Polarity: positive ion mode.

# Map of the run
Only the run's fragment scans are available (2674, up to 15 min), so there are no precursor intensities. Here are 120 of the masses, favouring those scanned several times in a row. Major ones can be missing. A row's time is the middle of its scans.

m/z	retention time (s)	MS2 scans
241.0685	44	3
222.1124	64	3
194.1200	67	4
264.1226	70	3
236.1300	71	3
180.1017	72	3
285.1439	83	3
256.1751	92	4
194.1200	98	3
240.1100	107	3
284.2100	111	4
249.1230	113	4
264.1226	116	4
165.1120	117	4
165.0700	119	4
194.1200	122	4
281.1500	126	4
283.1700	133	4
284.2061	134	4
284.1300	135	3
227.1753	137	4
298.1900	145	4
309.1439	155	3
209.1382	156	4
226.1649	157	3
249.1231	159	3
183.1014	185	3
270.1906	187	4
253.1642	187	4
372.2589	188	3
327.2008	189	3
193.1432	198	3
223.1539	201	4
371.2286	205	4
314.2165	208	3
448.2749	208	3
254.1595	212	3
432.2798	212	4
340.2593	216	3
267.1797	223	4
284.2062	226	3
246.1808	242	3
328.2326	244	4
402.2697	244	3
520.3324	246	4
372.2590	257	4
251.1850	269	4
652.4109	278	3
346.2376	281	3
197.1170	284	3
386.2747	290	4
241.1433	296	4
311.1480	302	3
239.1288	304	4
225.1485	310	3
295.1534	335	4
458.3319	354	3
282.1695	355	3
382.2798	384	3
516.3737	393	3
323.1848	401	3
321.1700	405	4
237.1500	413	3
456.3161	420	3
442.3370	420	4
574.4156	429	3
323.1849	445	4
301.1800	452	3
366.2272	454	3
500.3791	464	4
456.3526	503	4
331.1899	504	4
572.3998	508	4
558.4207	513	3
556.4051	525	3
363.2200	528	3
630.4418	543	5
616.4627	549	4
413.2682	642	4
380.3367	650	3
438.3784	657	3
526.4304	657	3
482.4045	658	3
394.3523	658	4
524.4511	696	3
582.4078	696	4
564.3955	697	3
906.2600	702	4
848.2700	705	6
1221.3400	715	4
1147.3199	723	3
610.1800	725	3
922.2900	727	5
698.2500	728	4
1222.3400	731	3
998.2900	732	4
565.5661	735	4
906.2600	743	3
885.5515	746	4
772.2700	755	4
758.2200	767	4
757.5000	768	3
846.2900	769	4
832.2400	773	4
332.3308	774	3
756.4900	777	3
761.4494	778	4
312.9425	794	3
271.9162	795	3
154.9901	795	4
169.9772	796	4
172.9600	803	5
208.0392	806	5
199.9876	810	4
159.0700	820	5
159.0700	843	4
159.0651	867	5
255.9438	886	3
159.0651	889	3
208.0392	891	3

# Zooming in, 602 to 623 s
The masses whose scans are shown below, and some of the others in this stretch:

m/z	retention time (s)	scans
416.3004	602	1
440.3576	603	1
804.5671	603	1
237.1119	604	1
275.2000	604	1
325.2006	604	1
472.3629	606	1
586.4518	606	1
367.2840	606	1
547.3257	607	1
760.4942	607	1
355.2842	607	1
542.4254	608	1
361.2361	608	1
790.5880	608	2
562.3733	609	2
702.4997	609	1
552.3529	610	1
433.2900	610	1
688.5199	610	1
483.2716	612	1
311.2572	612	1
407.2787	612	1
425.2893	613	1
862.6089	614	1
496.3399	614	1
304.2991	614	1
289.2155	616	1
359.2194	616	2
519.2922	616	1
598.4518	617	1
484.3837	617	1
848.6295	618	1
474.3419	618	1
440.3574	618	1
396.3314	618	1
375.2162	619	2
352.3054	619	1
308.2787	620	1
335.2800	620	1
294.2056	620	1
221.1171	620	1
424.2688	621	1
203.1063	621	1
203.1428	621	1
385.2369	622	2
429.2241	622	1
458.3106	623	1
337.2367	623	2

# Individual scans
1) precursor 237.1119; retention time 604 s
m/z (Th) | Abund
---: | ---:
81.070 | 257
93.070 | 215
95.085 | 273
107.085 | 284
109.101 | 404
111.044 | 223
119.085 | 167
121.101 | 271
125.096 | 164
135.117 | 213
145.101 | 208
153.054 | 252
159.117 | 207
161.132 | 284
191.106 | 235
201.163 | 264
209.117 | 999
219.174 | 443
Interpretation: The ion is C13H17O4+. Estimated probability 0.99.
Annotated peaks: 81.070 C6H9+ loss of C7H8O4 | 93.070 C7H9+ loss of C6H8O4 | 95.085 C7H11+ loss of C6H6O4 | 107.085 C8H11+ loss of C5H6O4 | 109.101 C8H13+ loss of C5H4O4 | 111.044 C6H7O2+ loss of C7H10O2 | 119.085 C9H11+ loss of C4H6O4 | 125.096 C8H13O+ loss of C5H4O3 | 135.117 C10H15+ loss of C3H2O4 | 153.054 C8H9O3+ loss of C5H8O | 191.106 C12H15O2+ loss of CH2O2 | 209.117 C12H17O3+ loss of CO

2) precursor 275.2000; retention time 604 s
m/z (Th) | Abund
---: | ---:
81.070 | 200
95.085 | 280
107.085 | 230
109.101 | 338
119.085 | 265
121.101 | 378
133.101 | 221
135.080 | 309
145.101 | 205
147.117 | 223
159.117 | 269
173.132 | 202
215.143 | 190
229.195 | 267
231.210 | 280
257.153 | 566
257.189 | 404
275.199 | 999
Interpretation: The ion is C18H27O2+. Estimated probability 1.00.
Annotated peaks: 81.070 C6H9+ loss of C12H18O2 | 95.085 C7H11+ loss of C11H16O2 | 107.085 C8H11+ loss of C10H16O2 | 109.101 C8H13+ loss of C10H14O2 | 119.085 C9H11+ loss of C9H16O2 | 135.080 C9H11O+ loss of C9H16O | 147.117 C11H15+ loss of C7H12O2 | 173.132 C13H17+ loss of C5H10O2 | 215.143 C15H19O+ loss of C3H8O | 229.195 C17H25+ loss of CH2O2 | 231.210 C17H27+ loss of CO2 | 257.189 C18H25O+ loss of H2O | 275.199 C18H27O2+ (precursor)

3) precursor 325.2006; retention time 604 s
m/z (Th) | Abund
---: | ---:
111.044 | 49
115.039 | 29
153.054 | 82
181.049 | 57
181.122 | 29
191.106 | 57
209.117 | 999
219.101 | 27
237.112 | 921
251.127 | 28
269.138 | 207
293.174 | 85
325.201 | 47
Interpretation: Tentative composition C18H29O5+. Estimated probability 0.84.
Annotated peaks: 111.044 C6H7O2+ | 153.054 C8H9O3+ loss of C10H20O2 | 181.049 C9H9O4+ loss of C9H20O | 191.106 C12H15O2+ loss of C6H14O3 | 209.117 C12H17O3+ loss of C6H12O2 | 237.112 C13H17O4+ loss of C5H12O | 269.138 C14H21O5+ loss of C4H8 | 293.174 C17H25O4+ loss of CH4O | 325.201 C18H29O5+ (precursor)

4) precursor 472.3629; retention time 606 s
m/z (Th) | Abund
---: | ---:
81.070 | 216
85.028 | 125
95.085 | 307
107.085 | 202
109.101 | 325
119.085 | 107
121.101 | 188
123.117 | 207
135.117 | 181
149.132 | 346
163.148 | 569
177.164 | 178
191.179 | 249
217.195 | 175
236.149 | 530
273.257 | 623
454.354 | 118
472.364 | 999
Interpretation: [M+H]+ of LDGTS 16:1, C26H49NO6 (rule-based lipid annotation).
Annotated peaks: 81.070 C6H9+ | 85.028 C4H5O2+ | 95.085 C7H11+ | 107.085 C8H11+ | 109.101 C8H13+ | 119.085 C9H11+ | 123.117 C9H15+ | 135.117 C10H15+ | 149.132 C11H17+ | 163.148 C12H19+ | 177.164 C13H21+ | 191.179 C14H23+ | 217.195 C16H25+ | 236.149 C10H22NO5+ | 472.364 C26H50NO6+ (precursor)

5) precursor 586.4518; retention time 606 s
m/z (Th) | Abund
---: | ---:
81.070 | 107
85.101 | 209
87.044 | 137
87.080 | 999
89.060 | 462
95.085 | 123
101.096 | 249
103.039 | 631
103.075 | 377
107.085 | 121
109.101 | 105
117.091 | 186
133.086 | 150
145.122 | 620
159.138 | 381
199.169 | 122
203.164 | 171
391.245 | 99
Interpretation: Ion C29H64NO10+, likely [M+NH4]+ of C29H60O10; structure open. Estimated probability 0.92. Class: Organooxygen compounds.
Annotated peaks: 81.070 C6H9+ | 85.101 C6H13+ | 87.044 C4H7O2+ | 87.080 C5H11O+ | 89.060 C4H9O2+ | 95.085 C7H11+ | 101.096 C6H13O+ | 103.039 C4H7O3+ | 103.075 C5H11O2+ | 107.085 C8H11+ | 109.101 C8H13+ | 117.091 C6H13O2+ | 145.122 C8H17O2+ | 159.138 C9H19O2+ | 199.169 C12H23O2+ | 203.164 C11H23O3+

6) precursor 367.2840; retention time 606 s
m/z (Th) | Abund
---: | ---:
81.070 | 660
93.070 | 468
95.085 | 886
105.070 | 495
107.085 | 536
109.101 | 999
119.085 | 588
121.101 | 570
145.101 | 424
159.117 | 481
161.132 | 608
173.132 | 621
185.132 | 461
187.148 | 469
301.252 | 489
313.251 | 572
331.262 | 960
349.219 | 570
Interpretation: Ion C22H39O4+, likely [M+H]+ of C22H38O4; structure open. Estimated probability 0.84.
Annotated peaks: 81.070 C6H9+ | 93.070 C7H9+ | 95.085 C7H11+ | 105.070 C8H9+ | 107.085 C8H11+ | 109.101 C8H13+ | 119.085 C9H11+ | 161.132 C12H17+ | 173.132 C13H17+ | 185.132 C14H17+ | 187.148 C14H19+ | 301.252 C21H33O+ | 331.262 C22H35O2+ loss of 2 H2O

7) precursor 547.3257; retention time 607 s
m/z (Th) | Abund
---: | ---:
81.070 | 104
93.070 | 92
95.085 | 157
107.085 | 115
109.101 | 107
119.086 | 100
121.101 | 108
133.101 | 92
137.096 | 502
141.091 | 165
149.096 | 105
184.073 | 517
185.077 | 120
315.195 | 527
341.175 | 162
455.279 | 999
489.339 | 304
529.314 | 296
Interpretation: Formula only (level 4): ion C31H47O8+; adduct uncertain.
Annotated peaks: 81.070 C6H9+ | 93.070 C7H9+ | 95.085 C7H11+ | 107.085 C8H11+ | 109.101 C8H13+ | 119.086 C9H11+ | 137.096 C9H13O+ | 141.091 C8H13O2+ | 149.096 C10H13O+ | 315.195 C20H27O3+ | 341.175 C21H25O4+ | 455.279 C28H39O5+ loss of C3H8O3 | 529.314 C31H45O7+ loss of H2O

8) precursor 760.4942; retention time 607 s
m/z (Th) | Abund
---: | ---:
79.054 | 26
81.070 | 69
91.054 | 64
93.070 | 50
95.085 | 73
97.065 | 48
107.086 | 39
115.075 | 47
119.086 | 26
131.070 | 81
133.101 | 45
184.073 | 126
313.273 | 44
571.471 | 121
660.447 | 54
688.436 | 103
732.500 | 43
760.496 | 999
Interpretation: Precursor loses CO to 732.500. By mass alone: 131.070 C6H11O3+, 119.086 C9H11+, 115.075 C6H11O2+, 107.086 C8H11+, 97.065 C6H9O+, 95.085 C7H11+, 93.070 C7H9+, 91.054 C7H7+, 81.070 C6H9+, 79.054 C6H7+. Often a marker: 91.054 (benzyl or tropylium); isomers are possible.

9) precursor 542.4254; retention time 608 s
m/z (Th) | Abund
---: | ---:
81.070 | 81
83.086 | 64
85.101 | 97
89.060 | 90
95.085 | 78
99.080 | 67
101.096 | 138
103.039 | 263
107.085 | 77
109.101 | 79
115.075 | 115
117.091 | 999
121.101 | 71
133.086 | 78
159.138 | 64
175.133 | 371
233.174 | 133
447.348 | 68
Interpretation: Ion C27H60NO9+, likely [M+NH4]+ of C27H56O9; structure open. Estimated probability 0.82.
Annotated peaks: 81.070 C6H9+ | 83.086 C6H11+ | 85.101 C6H13+ | 89.060 C4H9O2+ | 95.085 C7H11+ | 99.080 C6H11O+ | 101.096 C6H13O+ | 103.039 C4H7O3+ | 107.085 C8H11+ | 109.101 C8H13+ | 115.075 C6H11O2+ | 117.091 C6H13O2+ | 159.138 C9H19O2+ | 175.133 C9H19O3+ | 233.174 C12H25O4+

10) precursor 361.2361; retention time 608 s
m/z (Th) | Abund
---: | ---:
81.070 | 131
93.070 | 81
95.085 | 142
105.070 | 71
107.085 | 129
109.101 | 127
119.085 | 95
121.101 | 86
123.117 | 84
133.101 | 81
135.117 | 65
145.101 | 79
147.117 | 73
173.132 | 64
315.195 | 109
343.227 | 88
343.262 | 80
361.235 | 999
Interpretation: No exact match. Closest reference: a known compound, CC1CCC2(CO)C(C(=O)O)=CCCC2C1(C)CCC(CO)CCO ([M+H-2H2O]+ 319.2268), shifted by +42.0106 (+C2H2O). That gives C22H33O4+. The link is tentative.
Annotated peaks: 81.070 C6H9+ | 93.070 C7H9+ | 95.085 C7H11+ | 105.070 C8H9+ | 107.085 C8H11+ | 109.101 C8H13+ | 119.085 C9H11+ | 123.117 C9H15+ | 135.117 C10H15+ | 147.117 C11H15+ | 173.132 C13H17+ loss of C9H16O4 | 343.227 C22H31O3+ loss of H2O | 361.235 C22H33O4+ (precursor)

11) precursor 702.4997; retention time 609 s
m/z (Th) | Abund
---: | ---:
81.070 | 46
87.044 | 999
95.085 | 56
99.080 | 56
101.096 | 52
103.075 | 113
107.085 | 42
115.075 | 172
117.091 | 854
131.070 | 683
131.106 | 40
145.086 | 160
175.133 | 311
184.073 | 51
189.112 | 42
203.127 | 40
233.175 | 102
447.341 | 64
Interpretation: Tentative composition C34H72NO13+. A better scan would help confirm this. Estimated probability 0.74.
Annotated peaks: 81.070 C6H9+ | 87.044 C4H7O2+ | 95.085 C7H11+ | 99.080 C6H11O+ | 101.096 C6H13O+ | 103.075 C5H11O2+ | 107.085 C8H11+ | 115.075 C6H11O2+ | 117.091 C6H13O2+ | 131.070 C6H11O3+ | 131.106 C7H15O2+ | 175.133 C9H19O3+ | 189.112 C9H17O4+ | 203.127 C10H19O4+ | 233.175 C12H25O4+

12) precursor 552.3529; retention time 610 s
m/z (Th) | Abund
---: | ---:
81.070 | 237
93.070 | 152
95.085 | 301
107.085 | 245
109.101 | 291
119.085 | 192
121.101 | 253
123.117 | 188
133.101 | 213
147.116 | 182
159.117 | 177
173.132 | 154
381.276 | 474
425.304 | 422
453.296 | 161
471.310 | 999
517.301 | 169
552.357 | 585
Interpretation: By mass alone: 173.132 C13H17+, 147.116 C11H15+, 123.117 C9H15+, 119.085 C9H11+, 109.101 C8H13+, 107.085 C8H11+, 95.085 C7H11+, 93.070 C7H9+, 81.070 C6H9+.

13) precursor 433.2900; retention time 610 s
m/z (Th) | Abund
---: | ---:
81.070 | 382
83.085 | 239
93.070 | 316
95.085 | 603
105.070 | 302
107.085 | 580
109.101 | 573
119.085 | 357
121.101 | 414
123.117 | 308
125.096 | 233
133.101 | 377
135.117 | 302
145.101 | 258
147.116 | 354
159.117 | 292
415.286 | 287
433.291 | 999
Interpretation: Ranked ion formulas (unconfirmed): C21H41N2O7+, score 0.58. Under C21H41N2O7+: fragment formulas: 147.116 C11H15+, 135.117 C10H15+, 125.096 C8H13O+, 123.117 C9H15+, 119.085 C9H11+, 109.101 C8H13+, 107.085 C8H11+, 105.070 C8H9+, 95.085 C7H11+, 93.070 C7H9+, 83.085 C6H11+, 81.070 C6H9+.

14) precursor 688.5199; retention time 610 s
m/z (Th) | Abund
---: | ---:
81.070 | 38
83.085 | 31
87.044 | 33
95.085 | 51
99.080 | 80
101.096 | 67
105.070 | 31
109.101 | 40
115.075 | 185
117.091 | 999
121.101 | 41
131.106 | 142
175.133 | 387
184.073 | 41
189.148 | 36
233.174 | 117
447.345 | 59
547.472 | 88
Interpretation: Ion C34H74NO12+, likely [M+NH4]+ of C34H70O12; structure open. Estimated probability 0.95.
Possible structures for C34H70O12 [M+NH4]+ (probability): 0.09 COCC(C)OCC(C)OCC(C)OCC(C)OCC(C)OCC(C)OCC(C)OCC(C)OCC(C)OCC(C)OCC(C)O (in silico) | 0.04 COC(C)COC(C)COC(C)COC(C)COC(C)COC(C)COC(C)COC(C)COC(C)COC(C)COC(C)CO (in silico) | 0.87 none of these
Annotated peaks: 95.085 C7H11+ | 99.080 C6H11O+ | 101.096 C6H13O+ | 109.101 C8H13+ | 115.075 C6H11O2+ | 117.091 C6H13O2+ | 131.106 C7H15O2+ | 175.133 C9H19O3+ | 233.174 C12H25O4+

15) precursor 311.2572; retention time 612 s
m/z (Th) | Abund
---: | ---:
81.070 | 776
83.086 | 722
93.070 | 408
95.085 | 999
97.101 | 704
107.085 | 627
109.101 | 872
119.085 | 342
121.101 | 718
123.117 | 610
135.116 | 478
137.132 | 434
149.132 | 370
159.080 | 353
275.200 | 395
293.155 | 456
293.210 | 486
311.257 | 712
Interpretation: The ion is C19H35O3+. Estimated probability 1.00.
Annotated peaks: 81.070 C6H9+ | 83.086 C6H11+ | 93.070 C7H9+ | 95.085 C7H11+ | 97.101 C7H13+ | 107.085 C8H11+ | 109.101 C8H13+ | 119.085 C9H11+ | 123.117 C9H15+ loss of C10H20O3 | 135.116 C10H15+ loss of C9H20O3 | 137.132 C10H17+ loss of C9H18O3 | 149.132 C11H17+ loss of C8H18O3 | 311.257 C19H35O3+ (precursor)

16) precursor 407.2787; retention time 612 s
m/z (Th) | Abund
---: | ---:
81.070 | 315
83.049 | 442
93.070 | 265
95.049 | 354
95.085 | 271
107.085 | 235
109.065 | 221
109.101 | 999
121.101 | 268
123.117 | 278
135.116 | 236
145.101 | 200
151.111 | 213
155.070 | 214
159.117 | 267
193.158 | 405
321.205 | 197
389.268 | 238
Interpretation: The ion is C24H39O5+. Estimated probability 1.00.
Annotated peaks: 81.070 C6H9+ | 83.049 C5H7O+ | 93.070 C7H9+ | 95.049 C6H7O+ | 95.085 C7H11+ | 107.085 C8H11+ | 109.065 C7H9O+ | 109.101 C8H13+ | 123.117 C9H15+ | 135.116 C10H15+ | 151.111 C10H15O+ | 155.070 C8H11O3+ | 193.158 C13H21O+ | 321.205 C19H29O4+ loss of C5H10O | 389.268 C24H37O4+ loss of H2O

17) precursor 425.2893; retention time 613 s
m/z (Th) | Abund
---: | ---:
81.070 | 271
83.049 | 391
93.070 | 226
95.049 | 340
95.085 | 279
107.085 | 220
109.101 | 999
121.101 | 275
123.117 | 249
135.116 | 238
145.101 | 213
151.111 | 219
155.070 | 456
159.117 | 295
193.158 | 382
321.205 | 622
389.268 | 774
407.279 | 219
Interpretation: The ion is C24H41O6+. Estimated probability 1.00.
Annotated peaks: 81.070 C6H9+ | 83.049 C5H7O+ | 93.070 C7H9+ | 95.049 C6H7O+ | 95.085 C7H11+ | 107.085 C8H11+ | 109.101 C8H13+ | 123.117 C9H15+ | 135.116 C10H15+ | 151.111 C10H15O+ | 155.070 C8H11O3+ | 193.158 C13H21O+ | 321.205 C19H29O4+ loss of C5H12O2 | 389.268 C24H37O4+ loss of 2 H2O | 407.279 C24H39O5+ loss of H2O

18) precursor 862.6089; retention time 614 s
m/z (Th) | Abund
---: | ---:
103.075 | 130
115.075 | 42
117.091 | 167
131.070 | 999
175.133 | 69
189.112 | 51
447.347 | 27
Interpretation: Tentative composition C42H88NO16+. Estimated probability 0.57.
Possible structures for C42H84O16 [M+NH4]+ (probability): 0.08 CC(O)COC(C)COC(C)COC(C)COC(C)COC(C)COC(C)COC(C)COC(C)COC(C)COC(C)COC(C)COC(C)COC(C)C(=O)O (in silico) | 0.05 CC(O)COC(C)COC(C)COC(C)COC(C)COC(C)COC(C)COC(C)COC(C)COC(C)COC(C)COC(C)COC(C)COCCC(=O)O | 0.87 none of these
Annotated peaks: 103.075 C5H11O2+ | 115.075 C6H11O2+ | 117.091 C6H13O2+ | 131.070 C6H11O3+ | 175.133 C9H19O3+ | 189.112 C9H17O4+

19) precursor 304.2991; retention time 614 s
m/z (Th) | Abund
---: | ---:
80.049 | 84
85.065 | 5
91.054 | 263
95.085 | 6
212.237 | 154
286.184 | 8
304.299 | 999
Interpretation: [M]+ of C21H38N: Benzododecinium, CCCCCCCCCCCC[N+](C)(C)Cc1ccccc1, or an isomer much like it. Estimated probability 0.96. Class: Benzene and substituted derivatives.
Annotated peaks: 80.049 C5H6N+ | 91.054 C7H7+ | 212.237 C14H30N+ loss of C7H8 | 304.299 C21H38N+ (precursor)

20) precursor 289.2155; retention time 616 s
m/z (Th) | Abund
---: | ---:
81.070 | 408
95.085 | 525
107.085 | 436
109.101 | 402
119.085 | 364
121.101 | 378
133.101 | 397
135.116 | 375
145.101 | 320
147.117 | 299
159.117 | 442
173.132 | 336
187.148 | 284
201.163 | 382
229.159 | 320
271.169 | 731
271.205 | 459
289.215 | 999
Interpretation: The ion is C19H29O2+. Estimated probability 1.00.
Annotated peaks: 81.070 C6H9+ | 95.085 C7H11+ loss of C12H18O2 | 107.085 C8H11+ loss of C11H18O2 | 109.101 C8H13+ loss of C11H16O2 | 119.085 C9H11+ loss of C10H18O2 | 135.116 C10H15+ loss of C9H14O2 | 147.117 C11H15+ loss of C8H14O2 | 173.132 C13H17+ loss of C6H12O2 | 187.148 C14H19+ loss of C5H10O2 | 201.163 C15H21+ loss of C4H8O2 | 229.159 C16H21O+ loss of C3H8O | 271.205 C19H27O+ loss of H2O | 289.215 C19H29O2+ (precursor)

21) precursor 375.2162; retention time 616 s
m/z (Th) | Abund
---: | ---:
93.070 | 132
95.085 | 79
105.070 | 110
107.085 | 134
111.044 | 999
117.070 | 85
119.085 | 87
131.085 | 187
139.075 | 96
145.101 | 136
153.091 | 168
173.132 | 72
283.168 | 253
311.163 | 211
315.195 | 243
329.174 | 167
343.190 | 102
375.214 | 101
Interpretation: The ion is C22H31O5+. Estimated probability 1.00.
Annotated peaks: 93.070 C7H9+ | 95.085 C7H11+ | 105.070 C8H9+ | 107.085 C8H11+ | 111.044 C6H7O2+ | 117.070 C9H9+ | 119.085 C9H11+ | 131.085 C10H11+ | 139.075 C8H11O2+ | 153.091 C9H13O2+ | 173.132 C13H17+ | 283.168 C19H23O2+ loss of C3H8O3 | 311.163 C20H23O3+ | 315.195 C20H27O3+ loss of C2H4O2 | 329.174 C20H25O4+ loss of C2H6O | 343.190 C21H27O4+ loss of CH4O | 375.214 C22H31O5+ (precursor)

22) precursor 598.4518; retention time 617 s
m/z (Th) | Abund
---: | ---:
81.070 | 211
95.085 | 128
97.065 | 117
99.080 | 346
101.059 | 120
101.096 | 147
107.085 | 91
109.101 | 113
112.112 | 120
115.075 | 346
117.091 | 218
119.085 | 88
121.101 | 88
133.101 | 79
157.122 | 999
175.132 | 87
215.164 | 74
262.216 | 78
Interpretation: Ion C30H64NO10+, likely [M+NH4]+ of C30H60O10; structure open. Estimated probability 0.81.
Possible structures for C30H60O10 [M+NH4]+ (probability): 0.09 C=CCOCC(C)OCC(C)OCC(C)OCC(C)OCC(C)OCC(C)OCC(C)OCC(C)OCC(C)O (in silico) | 0.05 1,5,9,13,17,21,25,29,33,37-decaoxacyclotetracontane, C1COCCCOCCCOCCCOCCCOCCCOCCCOCCCOCCCOCCCOC1 | 0.03 C=CCOC(C)COC(C)COC(C)COC(C)COC(C)COC(C)COC(C)COC(C)COC(C)CO (in silico) | 0.83 none of these
Annotated peaks: 81.070 C6H9+ | 95.085 C7H11+ | 97.065 C6H9O+ | 99.080 C6H11O+ | 101.059 C5H9O2+ | 101.096 C6H13O+ | 107.085 C8H11+ | 109.101 C8H13+ | 115.075 C6H11O2+ | 117.091 C6H13O2+ | 119.085 C9H11+ | 157.122 C9H17O2+ | 175.132 C9H19O3+ | 215.164 C12H23O3+ | 262.216 C17H28NO+

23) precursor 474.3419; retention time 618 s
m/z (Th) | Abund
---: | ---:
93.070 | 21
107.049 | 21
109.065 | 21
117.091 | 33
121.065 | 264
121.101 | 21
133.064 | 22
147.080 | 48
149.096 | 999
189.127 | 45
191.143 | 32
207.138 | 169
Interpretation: Tentative composition C25H48NO7+. This ion alone may not settle the call. Estimated probability 0.75.
Annotated peaks: 121.065 C8H9O+ | 147.080 C10H11O+ | 149.096 C10H13O+ | 189.127 C13H17O+ | 207.138 C13H19O2+

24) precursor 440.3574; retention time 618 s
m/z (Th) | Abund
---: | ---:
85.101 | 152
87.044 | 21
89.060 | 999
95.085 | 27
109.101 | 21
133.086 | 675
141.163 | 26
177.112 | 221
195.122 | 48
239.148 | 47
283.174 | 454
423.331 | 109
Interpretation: Ion C22H50NO7+, likely [M+NH4]+ of C22H46O7; structure open. Estimated probability 0.98. Class: Organooxygen compounds.
Possible structures for C22H46O7 [M+NH4]+ (probability): 0.45 CCCCCCCCCCOCCOCCOCCOCCOCCOCCO | 0.06 CC(C)CCCCCCCOCCOCCOCCOCCOCCOCCO | 0.49 none of these
Annotated peaks: 85.101 C6H13+ | 89.060 C4H9O2+ | 177.112 C8H17O4+ | 195.122 C8H19O5+ | 239.148 C10H23O6+ | 283.174 C12H27O7+ loss of C10H23N | 423.331 C22H47O7+ loss of NH3

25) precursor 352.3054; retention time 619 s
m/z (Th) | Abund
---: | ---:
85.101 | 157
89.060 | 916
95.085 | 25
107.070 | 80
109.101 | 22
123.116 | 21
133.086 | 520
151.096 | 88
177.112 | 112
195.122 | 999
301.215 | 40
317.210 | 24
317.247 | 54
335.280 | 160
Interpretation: Ion C18H42NO5+, likely [M+NH4]+ of C18H38O5; structure open. Estimated probability 0.97. Class: Organooxygen compounds.
Possible structures for C18H38O5 [M+NH4]+ (probability): 0.37 2-[2-[2-(2-decoxyethoxy)ethoxy]ethoxy]ethanol, CCCCCCCCCCOCCOCCOCCOCCO | 0.05 2-[2-[2-[2-(8-methylnonoxy)ethoxy]ethoxy]ethoxy]ethanol, CC(C)CCCCCCCOCCOCCOCCOCCO | 0.58 none of these
Annotated peaks: 85.101 C6H13+ | 107.070 C4H11O3+ | 151.096 C6H15O4+ | 195.122 C8H19O5+ loss of C10H23N

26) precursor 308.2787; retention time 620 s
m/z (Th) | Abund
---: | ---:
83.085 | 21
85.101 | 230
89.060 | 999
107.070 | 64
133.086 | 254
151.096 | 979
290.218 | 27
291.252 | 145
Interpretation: Tentatively 2-[2-(2-decoxyethoxy)ethoxy]ethanol, CCCCCCCCCCOCCOCCOCCO or a related isomer (C16H34O4, [M+NH4]+). Estimated probability 0.56. Class: Organooxygen compounds.
Annotated peaks: 85.101 C6H13+ | 107.070 C4H11O3+ | 151.096 C6H15O4+ loss of C10H23N | 291.252 C16H35O4+ loss of NH3

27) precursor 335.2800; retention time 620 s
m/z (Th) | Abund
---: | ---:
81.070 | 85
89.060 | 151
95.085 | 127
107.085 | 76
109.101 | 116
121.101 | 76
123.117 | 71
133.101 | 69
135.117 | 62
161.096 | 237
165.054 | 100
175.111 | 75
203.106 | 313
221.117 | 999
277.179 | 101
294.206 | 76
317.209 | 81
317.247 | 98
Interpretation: Appears at about the same time as scan 25, and the two masses fit one molecule, C18H38O5, as [M+NH4]+ there and [M+H]+ here. So this ion is probably C18H39O5+.

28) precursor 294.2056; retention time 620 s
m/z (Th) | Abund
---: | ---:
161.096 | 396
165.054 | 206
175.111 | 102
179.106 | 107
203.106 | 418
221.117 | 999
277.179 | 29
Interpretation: The ion is C17H28NO3+. Estimated probability 1.00. Class: Benzene and substituted derivatives.
Annotated peaks: 161.096 C11H13O+ loss of C6H15NO2 | 165.054 C9H9O3+ loss of C8H19N | 175.111 C12H15O+ loss of C5H13NO2 | 179.106 C11H15O2+ loss of C6H13NO | 221.117 C13H17O3+ loss of C4H11N

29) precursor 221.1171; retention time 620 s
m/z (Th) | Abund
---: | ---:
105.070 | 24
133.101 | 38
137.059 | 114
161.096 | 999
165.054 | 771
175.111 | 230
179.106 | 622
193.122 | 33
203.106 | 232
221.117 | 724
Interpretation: The ion is C13H17O3+. Estimated probability 1.00.
Annotated peaks: 137.059 C8H9O2+ loss of C5H8O | 161.096 C11H13O+ loss of C2H4O2 | 165.054 C9H9O3+ loss of C4H8 | 175.111 C12H15O+ loss of CH2O2 | 179.106 C11H15O2+ loss of C2H2O | 203.106 C13H15O2+ loss of H2O | 221.117 C13H17O3+ (precursor)

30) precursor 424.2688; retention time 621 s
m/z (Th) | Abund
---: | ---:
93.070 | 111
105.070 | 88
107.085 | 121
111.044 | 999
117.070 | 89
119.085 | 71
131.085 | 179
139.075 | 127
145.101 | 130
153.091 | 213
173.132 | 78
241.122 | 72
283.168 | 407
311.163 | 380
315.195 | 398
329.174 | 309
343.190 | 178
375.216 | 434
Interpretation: Ion C23H38NO6+, likely [M+NH4]+ of C23H34O6; structure open. Estimated probability 0.99. Class: Prenol lipids.
Annotated peaks: 93.070 C7H9+ | 105.070 C8H9+ | 107.085 C8H11+ | 111.044 C6H7O2+ | 117.070 C9H9+ | 119.085 C9H11+ | 131.085 C10H11+ | 139.075 C8H11O2+ | 153.091 C9H13O2+ | 173.132 C13H17+ | 311.163 C20H23O3+ | 315.195 C20H27O3+ | 329.174 C20H25O4+ | 343.190 C21H27O4+ | 375.216 C22H31O5+

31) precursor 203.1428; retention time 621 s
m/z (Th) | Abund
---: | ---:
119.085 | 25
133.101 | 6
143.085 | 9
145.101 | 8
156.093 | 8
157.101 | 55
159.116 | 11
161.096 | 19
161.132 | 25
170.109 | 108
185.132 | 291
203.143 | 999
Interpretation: The ion is C14H19O+. Estimated probability 1.00.
Annotated peaks: 119.085 C9H11+ loss of C5H8O | 157.101 C12H13+ loss of C2H6O | 161.096 C11H13O+ loss of C3H6 | 161.132 C12H17+ loss of C2H2O | 170.109 C13H14+• | 185.132 C14H17+ loss of H2O | 203.143 C14H19O+ (precursor)

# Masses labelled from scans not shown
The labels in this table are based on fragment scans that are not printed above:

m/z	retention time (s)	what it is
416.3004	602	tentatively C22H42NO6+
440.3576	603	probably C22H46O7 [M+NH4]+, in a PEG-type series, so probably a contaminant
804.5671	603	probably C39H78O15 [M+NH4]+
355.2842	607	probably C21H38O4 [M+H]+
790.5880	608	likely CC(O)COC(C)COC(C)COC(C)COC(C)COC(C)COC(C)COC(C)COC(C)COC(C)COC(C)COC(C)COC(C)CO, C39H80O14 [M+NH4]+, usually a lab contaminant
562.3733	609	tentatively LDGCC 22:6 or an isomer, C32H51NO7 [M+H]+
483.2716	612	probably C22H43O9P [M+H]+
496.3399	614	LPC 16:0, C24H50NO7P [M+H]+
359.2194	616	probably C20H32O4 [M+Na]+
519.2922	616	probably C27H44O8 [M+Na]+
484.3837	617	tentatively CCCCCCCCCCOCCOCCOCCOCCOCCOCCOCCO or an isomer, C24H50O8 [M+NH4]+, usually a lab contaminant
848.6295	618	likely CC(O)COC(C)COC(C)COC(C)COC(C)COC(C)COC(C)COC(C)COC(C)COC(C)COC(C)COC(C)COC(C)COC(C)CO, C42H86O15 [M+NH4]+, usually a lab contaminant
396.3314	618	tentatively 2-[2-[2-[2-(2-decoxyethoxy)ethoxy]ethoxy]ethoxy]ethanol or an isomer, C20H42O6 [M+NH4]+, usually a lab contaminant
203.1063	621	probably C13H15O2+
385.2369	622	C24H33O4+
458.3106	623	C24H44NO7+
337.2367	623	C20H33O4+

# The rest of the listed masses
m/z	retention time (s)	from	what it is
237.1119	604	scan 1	C13H17O4+
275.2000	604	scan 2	C18H27O2+
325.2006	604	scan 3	tentatively C18H29O5+
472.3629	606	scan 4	LDGTS 16:1, C26H49NO6 [M+H]+
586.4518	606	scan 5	probably C29H60O10 [M+NH4]+, in a PEG-type series, so probably a contaminant
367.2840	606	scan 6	probably C22H38O4 [M+H]+
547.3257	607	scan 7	C31H47O8+
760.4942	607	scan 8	no label
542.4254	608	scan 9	probably C27H56O9 [M+NH4]+, in a PEG-type series, so probably a contaminant
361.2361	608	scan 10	C22H33O4+
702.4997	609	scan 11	tentatively C34H72NO13+
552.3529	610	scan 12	no label
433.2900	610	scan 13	no label
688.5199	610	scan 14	probably C34H70O12 [M+NH4]+
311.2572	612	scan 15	C19H35O3+
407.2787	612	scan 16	C24H39O5+
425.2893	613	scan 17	C24H41O6+
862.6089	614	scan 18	tentatively C42H88NO16+
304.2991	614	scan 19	Benzododecinium or an isomer, C21H38N [M]+, usually a lab contaminant
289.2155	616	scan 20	C19H29O2+
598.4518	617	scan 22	probably C30H60O10 [M+NH4]+
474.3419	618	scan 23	tentatively C25H48NO7+
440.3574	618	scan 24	probably C22H46O7 [M+NH4]+, in a PEG-type series, so probably a contaminant
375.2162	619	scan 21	C22H31O5+
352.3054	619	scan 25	probably C18H38O5 [M+NH4]+, in a PEG-type series, so probably a contaminant
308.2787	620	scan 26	tentatively 2-[2-(2-decoxyethoxy)ethoxy]ethanol or an isomer, C16H34O4 [M+NH4]+, usually a lab contaminant
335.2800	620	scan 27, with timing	probably [M+H]+ of the molecule that gives 352.3054 (C18H38O5), in a PEG-type series, so probably a contaminant
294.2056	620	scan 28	C17H28NO3+
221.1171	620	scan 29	C13H17O3+
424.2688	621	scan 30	probably C23H34O6 [M+NH4]+
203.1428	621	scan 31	C14H19O+
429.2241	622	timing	probably [M+Na]+ of the molecule that gives 424.2688 (C23H34O6)

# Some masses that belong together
- At 619 s, 2 masses probably come from one molecule, C18H38O5, in a PEG-type series, so probably a contaminant: 352.3054 [M+NH4]+ and 335.2800 [M+H]+.
- At 621 s, 2 masses probably come from one molecule, C23H34O6: 424.2688 [M+NH4]+ and 429.2241 [M+Na]+.